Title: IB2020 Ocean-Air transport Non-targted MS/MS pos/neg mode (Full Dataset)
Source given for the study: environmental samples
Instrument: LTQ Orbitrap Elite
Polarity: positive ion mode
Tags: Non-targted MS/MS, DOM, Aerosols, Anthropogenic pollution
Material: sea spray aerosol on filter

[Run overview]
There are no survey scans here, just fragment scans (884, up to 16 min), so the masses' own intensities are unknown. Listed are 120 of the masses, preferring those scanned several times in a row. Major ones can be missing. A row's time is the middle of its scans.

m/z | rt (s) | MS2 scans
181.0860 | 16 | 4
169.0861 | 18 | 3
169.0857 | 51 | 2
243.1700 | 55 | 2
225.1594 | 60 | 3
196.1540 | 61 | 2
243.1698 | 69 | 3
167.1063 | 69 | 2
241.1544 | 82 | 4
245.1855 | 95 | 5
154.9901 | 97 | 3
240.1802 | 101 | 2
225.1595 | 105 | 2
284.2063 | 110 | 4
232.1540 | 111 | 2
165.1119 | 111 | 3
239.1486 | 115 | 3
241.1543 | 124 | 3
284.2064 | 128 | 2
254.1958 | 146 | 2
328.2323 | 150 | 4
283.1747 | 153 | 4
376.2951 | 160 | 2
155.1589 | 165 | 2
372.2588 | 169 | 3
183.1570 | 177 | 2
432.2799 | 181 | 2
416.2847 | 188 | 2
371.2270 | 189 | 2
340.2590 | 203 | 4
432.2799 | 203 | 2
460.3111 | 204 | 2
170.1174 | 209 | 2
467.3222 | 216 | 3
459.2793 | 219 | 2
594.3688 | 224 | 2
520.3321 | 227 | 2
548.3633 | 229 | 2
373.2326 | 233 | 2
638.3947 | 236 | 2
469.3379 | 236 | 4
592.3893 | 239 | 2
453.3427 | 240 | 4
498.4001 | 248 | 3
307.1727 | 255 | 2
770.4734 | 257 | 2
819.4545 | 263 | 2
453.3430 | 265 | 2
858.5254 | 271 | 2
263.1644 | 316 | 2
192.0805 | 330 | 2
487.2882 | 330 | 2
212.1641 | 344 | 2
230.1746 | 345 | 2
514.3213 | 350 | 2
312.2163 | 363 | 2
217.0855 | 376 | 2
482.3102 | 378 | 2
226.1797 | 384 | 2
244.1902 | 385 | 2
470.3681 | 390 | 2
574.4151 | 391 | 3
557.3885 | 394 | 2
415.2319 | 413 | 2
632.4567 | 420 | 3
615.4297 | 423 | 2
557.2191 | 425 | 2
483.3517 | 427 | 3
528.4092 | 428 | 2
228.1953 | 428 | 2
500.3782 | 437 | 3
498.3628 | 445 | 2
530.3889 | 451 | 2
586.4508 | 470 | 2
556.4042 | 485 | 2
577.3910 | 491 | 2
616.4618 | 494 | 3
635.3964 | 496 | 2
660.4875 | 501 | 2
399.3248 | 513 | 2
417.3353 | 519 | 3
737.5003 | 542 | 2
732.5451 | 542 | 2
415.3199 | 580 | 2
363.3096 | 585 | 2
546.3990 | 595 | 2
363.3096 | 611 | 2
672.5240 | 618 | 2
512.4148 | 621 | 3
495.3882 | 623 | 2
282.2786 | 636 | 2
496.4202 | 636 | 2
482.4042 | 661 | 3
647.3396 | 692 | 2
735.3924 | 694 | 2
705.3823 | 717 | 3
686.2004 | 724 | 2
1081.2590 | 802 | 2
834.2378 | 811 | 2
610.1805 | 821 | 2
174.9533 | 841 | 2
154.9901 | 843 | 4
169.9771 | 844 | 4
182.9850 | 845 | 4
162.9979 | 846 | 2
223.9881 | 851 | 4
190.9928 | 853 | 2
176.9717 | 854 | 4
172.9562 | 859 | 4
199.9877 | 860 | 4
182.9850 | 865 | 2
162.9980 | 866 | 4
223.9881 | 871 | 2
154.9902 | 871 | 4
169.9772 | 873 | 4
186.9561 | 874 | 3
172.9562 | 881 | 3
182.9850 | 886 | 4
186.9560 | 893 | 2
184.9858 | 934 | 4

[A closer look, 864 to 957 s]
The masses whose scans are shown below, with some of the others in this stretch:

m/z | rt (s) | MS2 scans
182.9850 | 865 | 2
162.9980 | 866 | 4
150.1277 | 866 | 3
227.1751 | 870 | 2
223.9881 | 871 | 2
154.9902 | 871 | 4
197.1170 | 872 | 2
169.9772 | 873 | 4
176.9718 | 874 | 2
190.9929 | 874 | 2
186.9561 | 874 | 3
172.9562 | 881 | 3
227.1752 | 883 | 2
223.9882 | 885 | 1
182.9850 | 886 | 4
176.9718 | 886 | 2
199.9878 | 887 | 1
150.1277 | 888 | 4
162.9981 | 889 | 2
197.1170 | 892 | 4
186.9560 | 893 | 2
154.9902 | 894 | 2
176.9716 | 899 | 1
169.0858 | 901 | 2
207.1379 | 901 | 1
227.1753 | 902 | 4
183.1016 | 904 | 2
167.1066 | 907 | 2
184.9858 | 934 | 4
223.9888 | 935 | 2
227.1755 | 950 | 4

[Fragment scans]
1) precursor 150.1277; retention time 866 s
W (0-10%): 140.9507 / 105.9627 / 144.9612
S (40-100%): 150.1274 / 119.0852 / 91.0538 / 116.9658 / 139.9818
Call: The ion is C10H16N+. Class: Benzene and substituted derivatives.
Peaks:
- 150.1274 = precursor
- 119.0852 = C9H11+ (CH5N lost)
- 91.0538 = C7H7+ (C3H9N lost)

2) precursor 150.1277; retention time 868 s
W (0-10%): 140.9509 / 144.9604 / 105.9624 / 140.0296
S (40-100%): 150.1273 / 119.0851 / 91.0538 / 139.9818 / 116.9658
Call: The ion is C10H16N+.
Peaks:
- 150.1273 = precursor
- 119.0851 = C9H11+ (CH5N lost)
- 91.0538 = C7H7+ (C3H9N lost)

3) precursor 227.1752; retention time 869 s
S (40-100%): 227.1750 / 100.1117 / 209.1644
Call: The ion is C12H23N2O2+.
Peaks:
- 227.1750 = precursor
- 209.1644 = C12H21N2O+ (H2O lost)
- 100.1117 = C6H14N+

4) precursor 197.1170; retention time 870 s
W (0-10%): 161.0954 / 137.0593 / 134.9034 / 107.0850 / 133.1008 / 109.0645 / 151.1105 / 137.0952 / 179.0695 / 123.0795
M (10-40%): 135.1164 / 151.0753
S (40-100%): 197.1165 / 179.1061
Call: [M+H]+ of C11H16O3. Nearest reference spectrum Loliolide, CC1(C)CC(O)CC2(C)OC(=O)C=C12; the fit is partial, so an isomer is as likely.
Peaks:
- 197.1165 = precursor
- 179.1061 = C11H15O2+ (H2O lost)
- 161.0954 = C11H13O+ (2 H2O lost)
- 151.1105 = C10H15O+ (CH2O2 lost)
- 151.0753 = C9H11O2+ (C2H6O lost)
- 137.0952 = C9H13O+ (C2H4O2 lost)
- 137.0593 = C8H9O2+ (C3H8O lost)
- 135.1164 = C10H15+ (CH2O3 lost)
- 133.1008 = C10H13+ (CH2O2 + H2O lost)
- 123.0795 = C8H11O+ (C3H6O2 lost)
- 109.0645 = C7H9O+ (C4H8O2 lost)
- 107.0850 = C8H11+ (C3H6O3 lost)

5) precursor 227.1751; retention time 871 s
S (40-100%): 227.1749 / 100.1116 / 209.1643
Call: The ion is C12H23N2O2+.
Peaks:
- 227.1749 = precursor
- 209.1643 = C12H21N2O+ (H2O lost)
- 100.1116 = C6H14N+

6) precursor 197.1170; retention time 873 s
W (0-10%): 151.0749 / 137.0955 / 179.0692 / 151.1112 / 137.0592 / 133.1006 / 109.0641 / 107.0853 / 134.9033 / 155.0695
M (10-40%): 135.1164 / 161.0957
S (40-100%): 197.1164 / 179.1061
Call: Level 3: C11H16O3 | [M+H]+ | Loliolide or isomer | OC1CC(C)(C)C2=CC(=O)OC2(C)C1.
Peaks:
- 197.1164 = precursor
- 179.1061 = C11H15O2+ (H2O lost)
- 161.0957 = C11H13O+ (2 H2O lost)
- 151.1112 = C10H15O+ (CH2O2 lost)
- 151.0749 = C9H11O2+ (C2H6O lost)
- 137.0955 = C9H13O+ (C2H4O2 lost)
- 137.0592 = C8H9O2+ (C3H8O lost)
- 135.1164 = C10H15+ (CH2O3 lost)
- 133.1006 = C10H13+ (CH2O2 + H2O lost)
- 109.0641 = C7H9O+ (C4H8O2 lost)
- 107.0853 = C8H11+ (C3H6O3 lost)

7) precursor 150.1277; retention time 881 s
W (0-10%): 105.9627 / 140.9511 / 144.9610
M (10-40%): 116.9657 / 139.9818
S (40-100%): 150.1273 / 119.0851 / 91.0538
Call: The ion is C10H16N+.
Peaks:
- 150.1273 = precursor
- 119.0851 = C9H11+ (CH5N lost)
- 91.0538 = C7H7+ (C3H9N lost)

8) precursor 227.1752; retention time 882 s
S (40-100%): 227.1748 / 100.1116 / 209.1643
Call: The ion is C12H23N2O2+.
Peaks:
- 227.1748 = precursor
- 209.1643 = C12H21N2O+ (H2O lost)
- 100.1116 = C6H14N+

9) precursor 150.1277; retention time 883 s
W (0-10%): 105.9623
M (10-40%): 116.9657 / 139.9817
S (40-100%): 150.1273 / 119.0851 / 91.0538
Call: The ion is C10H16N+.
Peaks:
- 150.1273 = precursor
- 119.0851 = C9H11+ (CH5N lost)
- 91.0538 = C7H7+ (C3H9N lost)

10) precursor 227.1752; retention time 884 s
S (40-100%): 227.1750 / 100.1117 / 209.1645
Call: The ion is C12H23N2O2+.
Peaks:
- 227.1750 = precursor
- 209.1645 = C12H21N2O+ (H2O lost)
- 100.1117 = C6H14N+

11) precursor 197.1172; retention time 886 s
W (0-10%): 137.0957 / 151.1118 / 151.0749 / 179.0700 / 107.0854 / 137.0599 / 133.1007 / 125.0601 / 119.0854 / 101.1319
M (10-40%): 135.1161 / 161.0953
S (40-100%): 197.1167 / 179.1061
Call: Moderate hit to Loliolide, CC1(C)CC(O)CC2(C)OC(=O)C=C12; C11H16O3 as [M+H]+. The formula is firmer than the structure.
Peaks:
- 197.1167 = precursor
- 179.1061 = C11H15O2+ (H2O lost)
- 161.0953 = C11H13O+ (2 H2O lost)
- 151.1118 = C10H15O+ (CH2O2 lost)
- 151.0749 = C9H11O2+ (C2H6O lost)
- 137.0957 = C9H13O+ (C2H4O2 lost)
- 137.0599 = C8H9O2+ (C3H8O lost)
- 135.1161 = C10H15+ (CH2O3 lost)
- 133.1007 = C10H13+ (CH2O2 + H2O lost)
- 119.0854 = C9H11+ (C2H6O3 lost)
- 107.0854 = C8H11+ (C3H6O3 lost)

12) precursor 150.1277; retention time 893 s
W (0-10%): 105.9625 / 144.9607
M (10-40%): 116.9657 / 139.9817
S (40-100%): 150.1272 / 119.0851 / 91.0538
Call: The ion is C10H16N+.
Peaks:
- 150.1272 = precursor
- 119.0851 = C9H11+ (CH5N lost)
- 91.0538 = C7H7+ (C3H9N lost)

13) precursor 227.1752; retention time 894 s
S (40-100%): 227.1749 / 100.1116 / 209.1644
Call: The ion is C12H23N2O2+.
Peaks:
- 227.1749 = precursor
- 209.1644 = C12H21N2O+ (H2O lost)
- 100.1116 = C6H14N+

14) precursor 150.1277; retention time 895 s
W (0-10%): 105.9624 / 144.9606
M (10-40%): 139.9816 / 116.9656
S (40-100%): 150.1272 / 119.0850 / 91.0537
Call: The ion is C10H16N+.
Peaks:
- 150.1272 = precursor
- 119.0850 = C9H11+ (CH5N lost)
- 91.0537 = C7H7+ (C3H9N lost)

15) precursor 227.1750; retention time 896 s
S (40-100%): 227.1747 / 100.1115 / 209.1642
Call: The ion is C12H23N2O2+.
Peaks:
- 227.1747 = precursor
- 209.1642 = C12H21N2O+ (H2O lost)
- 100.1115 = C6H14N+

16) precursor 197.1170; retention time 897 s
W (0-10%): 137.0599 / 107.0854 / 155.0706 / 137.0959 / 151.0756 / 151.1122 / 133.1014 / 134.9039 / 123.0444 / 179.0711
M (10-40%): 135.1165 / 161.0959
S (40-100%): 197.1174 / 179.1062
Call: Level 3: C11H16O3 | [M+H]+ | Loliolide or isomer | CC1(C)CC(O)CC2(C)OC(=O)C=C12.
Peaks:
- 197.1174 = precursor
- 179.1062 = C11H15O2+ (H2O lost)
- 161.0959 = C11H13O+ (2 H2O lost)
- 151.1122 = C10H15O+ (CH2O2 lost)
- 151.0756 = C9H11O2+ (C2H6O lost)
- 137.0959 = C9H13O+ (C2H4O2 lost)
- 137.0599 = C8H9O2+ (C3H8O lost)
- 135.1165 = C10H15+ (CH2O3 lost)
- 133.1014 = C10H13+ (CH2O2 + H2O lost)
- 123.0444 = C7H7O2+ (C4H10O lost)
- 107.0854 = C8H11+ (C3H6O3 lost)

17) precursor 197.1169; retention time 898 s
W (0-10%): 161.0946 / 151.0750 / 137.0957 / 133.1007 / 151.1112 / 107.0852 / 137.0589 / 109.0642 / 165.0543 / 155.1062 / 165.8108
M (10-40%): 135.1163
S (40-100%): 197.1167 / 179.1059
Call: Formula C11H16O3, ion [M+H]+. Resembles Loliolide (CC1(C)CC(O)CC2(C)OC(=O)C=C12) but not peak for peak; possibly an isomer.
Peaks:
- 197.1167 = precursor
- 179.1059 = C11H15O2+ (H2O lost)
- 151.1112 = C10H15O+ (CH2O2 lost)
- 151.0750 = C9H11O2+ (C2H6O lost)
- 137.0957 = C9H13O+ (C2H4O2 lost)
- 137.0589 = C8H9O2+ (C3H8O lost)
- 135.1163 = C10H15+ (CH2O3 lost)
- 133.1007 = C10H13+ (CH2O2 + H2O lost)
- 109.0642 = C7H9O+ (C4H8O2 lost)
- 107.0852 = C8H11+ (C3H6O3 lost)

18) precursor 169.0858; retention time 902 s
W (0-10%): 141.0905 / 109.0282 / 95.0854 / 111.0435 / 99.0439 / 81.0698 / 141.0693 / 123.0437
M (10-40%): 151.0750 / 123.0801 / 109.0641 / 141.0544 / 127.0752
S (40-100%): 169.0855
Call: Likely formula C9H12O3 ([M+H]+, ion C9H13O3+).
Chance of each structure for C9H12O3 [M+H]+:
- 3-methyl-2-(3-oxobutyl)-2H-furan-5-one, CC(=O)CCC1OC(=O)C=C1C (0.11)
- 3,5-dimethyl-5-(2-oxopropyl)furan-2-one, CC(=O)CC1(C)C=C(C)C(=O)O1 (0.04)
- 8-oxaspiro[4.5]decane-7,9-dione, O=C1CC2(CCCC2)CC(=O)O1 (0.03)
- something else (0.82)
Peaks:
- 169.0855 = precursor
- 151.0750 = C9H11O2+ (H2O lost)
- 141.0905 = C8H13O2+ (CO lost)
- 141.0544 = C7H9O3+ (C2H4 lost)
- 127.0752 = C7H11O2+ (C2H2O lost)
- 123.0801 = C8H11O+ (CH2O2 lost)
- 123.0437 = C7H7O2+ (C2H6O lost)
- 111.0435 = C6H7O2+ (C3H6O lost)
- 109.0641 = C7H9O+ (C2H4O2 lost)
- 109.0282 = C6H5O2+ (C3H8O lost)
- 99.0439 = C5H7O2+ (C4H6O lost)
- 95.0854 = C7H11+ (C2H2O3 lost)
- 81.0698 = C6H9+ (C3H4O3 lost)

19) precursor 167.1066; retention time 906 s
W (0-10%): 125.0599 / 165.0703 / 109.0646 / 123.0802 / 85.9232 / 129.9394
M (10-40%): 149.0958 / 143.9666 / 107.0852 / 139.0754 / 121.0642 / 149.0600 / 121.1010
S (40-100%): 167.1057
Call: Likely formula C10H14O2 ([M+H]+, ion C10H15O2+).
Chance of each structure for C10H14O2 [M+H]+:
- Camphorquinone, CC12CCC(C(=O)C1=O)C2(C)C (0.06)
- Oxocamphor, CC1(C)C2CCC1(C=O)C(=O)C2 (0.04)
- C=C(C)C1CC(=O)C2(C)OC2C1 (0.04)
- 6a-hydroxy-3,6-dimethyl-1,3,3a,4-tetrahydropentalen-2-one, CC1=CCC2C(C)C(=O)CC12O (0.03)
- something else (0.83)
Peaks:
- 167.1057 = precursor
- 149.0958 = C10H13O+ (H2O lost)
- 139.0754 = C8H11O2+ (C2H4 lost)
- 125.0599 = C7H9O2+ (C3H6 lost)
- 123.0802 = C8H11O+ (C2H4O lost)
- 121.1010 = C9H13+ (CH2O2 lost)
- 121.0642 = C8H9O+ (C2H6O lost)
- 109.0646 = C7H9O+ (C3H6O lost)
- 107.0852 = C8H11+ (C2H4O2 lost)

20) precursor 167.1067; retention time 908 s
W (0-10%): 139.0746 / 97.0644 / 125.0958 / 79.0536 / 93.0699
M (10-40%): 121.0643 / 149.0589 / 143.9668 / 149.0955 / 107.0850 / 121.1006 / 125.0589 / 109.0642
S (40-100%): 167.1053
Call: Likely formula C10H14O2 ([M+H]+, ion C10H15O2+).
Chance of each structure for C10H14O2 [M+H]+:
- Camphorquinone, CC12CCC(C(=O)C1=O)C2(C)C (0.06)
- Oxocamphor, CC1(C)C2CCC1(C=O)C(=O)C2 (0.04)
- C=C(C)C1CC(=O)C2(C)OC2C1 (0.04)
- 6a-hydroxy-3,6-dimethyl-1,3,3a,4-tetrahydropentalen-2-one, CC1=CCC2C(C)C(=O)CC12O (0.03)
- something else (0.83)
Peaks:
- 167.1053 = precursor
- 149.0955 = C10H13O+ (H2O lost)
- 139.0746 = C8H11O2+ (C2H4 lost)
- 125.0958 = C8H13O+ (C2H2O lost)
- 125.0589 = C7H9O2+ (C3H6 lost)
- 121.1006 = C9H13+ (CH2O2 lost)
- 121.0643 = C8H9O+ (C2H6O lost)
- 109.0642 = C7H9O+ (C3H6O lost)
- 107.0850 = C8H11+ (C2H4O2 lost)
- 97.0644 = C6H9O+ (C4H6O lost)
- 93.0699 = C7H9+ (C3H6O2 lost)
- 79.0536 = C6H7+ (C4H8O2 lost)

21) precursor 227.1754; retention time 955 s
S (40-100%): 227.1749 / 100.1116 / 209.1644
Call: The ion is C12H23N2O2+.
Peaks:
- 227.1749 = precursor
- 209.1644 = C12H21N2O+ (H2O lost)
- 100.1116 = C6H14N+

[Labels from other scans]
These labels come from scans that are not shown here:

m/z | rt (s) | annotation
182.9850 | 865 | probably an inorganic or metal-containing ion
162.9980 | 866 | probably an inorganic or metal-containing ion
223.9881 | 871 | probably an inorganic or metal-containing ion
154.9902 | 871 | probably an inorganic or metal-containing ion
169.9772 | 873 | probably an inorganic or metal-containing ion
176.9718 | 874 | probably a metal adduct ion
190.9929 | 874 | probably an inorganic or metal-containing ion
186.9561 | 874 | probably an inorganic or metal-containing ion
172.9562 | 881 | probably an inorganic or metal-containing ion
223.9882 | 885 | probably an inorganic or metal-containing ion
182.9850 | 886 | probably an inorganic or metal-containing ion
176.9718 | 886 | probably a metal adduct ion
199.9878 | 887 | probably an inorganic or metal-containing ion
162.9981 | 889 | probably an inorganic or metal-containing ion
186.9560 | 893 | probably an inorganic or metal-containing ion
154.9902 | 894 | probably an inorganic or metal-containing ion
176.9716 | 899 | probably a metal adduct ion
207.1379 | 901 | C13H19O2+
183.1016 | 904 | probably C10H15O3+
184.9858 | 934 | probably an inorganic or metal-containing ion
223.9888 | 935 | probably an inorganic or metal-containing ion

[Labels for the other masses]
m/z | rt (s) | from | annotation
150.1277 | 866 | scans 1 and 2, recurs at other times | C10H16N+ (perhaps background, or a peak's tail)
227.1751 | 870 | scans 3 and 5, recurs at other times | C12H23N2O2+ (perhaps background, or a peak's tail)
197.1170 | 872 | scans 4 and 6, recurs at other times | tentatively Loliolide or an isomer, C11H16O3 [M+H]+ (perhaps background, or a peak's tail)
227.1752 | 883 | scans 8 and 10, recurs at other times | C12H23N2O2+ (perhaps background, or a peak's tail)
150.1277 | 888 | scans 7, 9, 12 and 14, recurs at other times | C10H16N+ (perhaps background, or a peak's tail)
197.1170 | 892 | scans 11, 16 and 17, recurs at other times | tentatively Loliolide or an isomer, C11H16O3 [M+H]+ (perhaps background, or a peak's tail)
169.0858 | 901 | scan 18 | probably C9H12O3 [M+H]+
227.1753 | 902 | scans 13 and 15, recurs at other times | C12H23N2O2+ (perhaps background, or a peak's tail)
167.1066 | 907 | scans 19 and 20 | probably C10H14O2 [M+H]+
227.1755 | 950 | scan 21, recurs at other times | C12H23N2O2+ (perhaps background, or a peak's tail)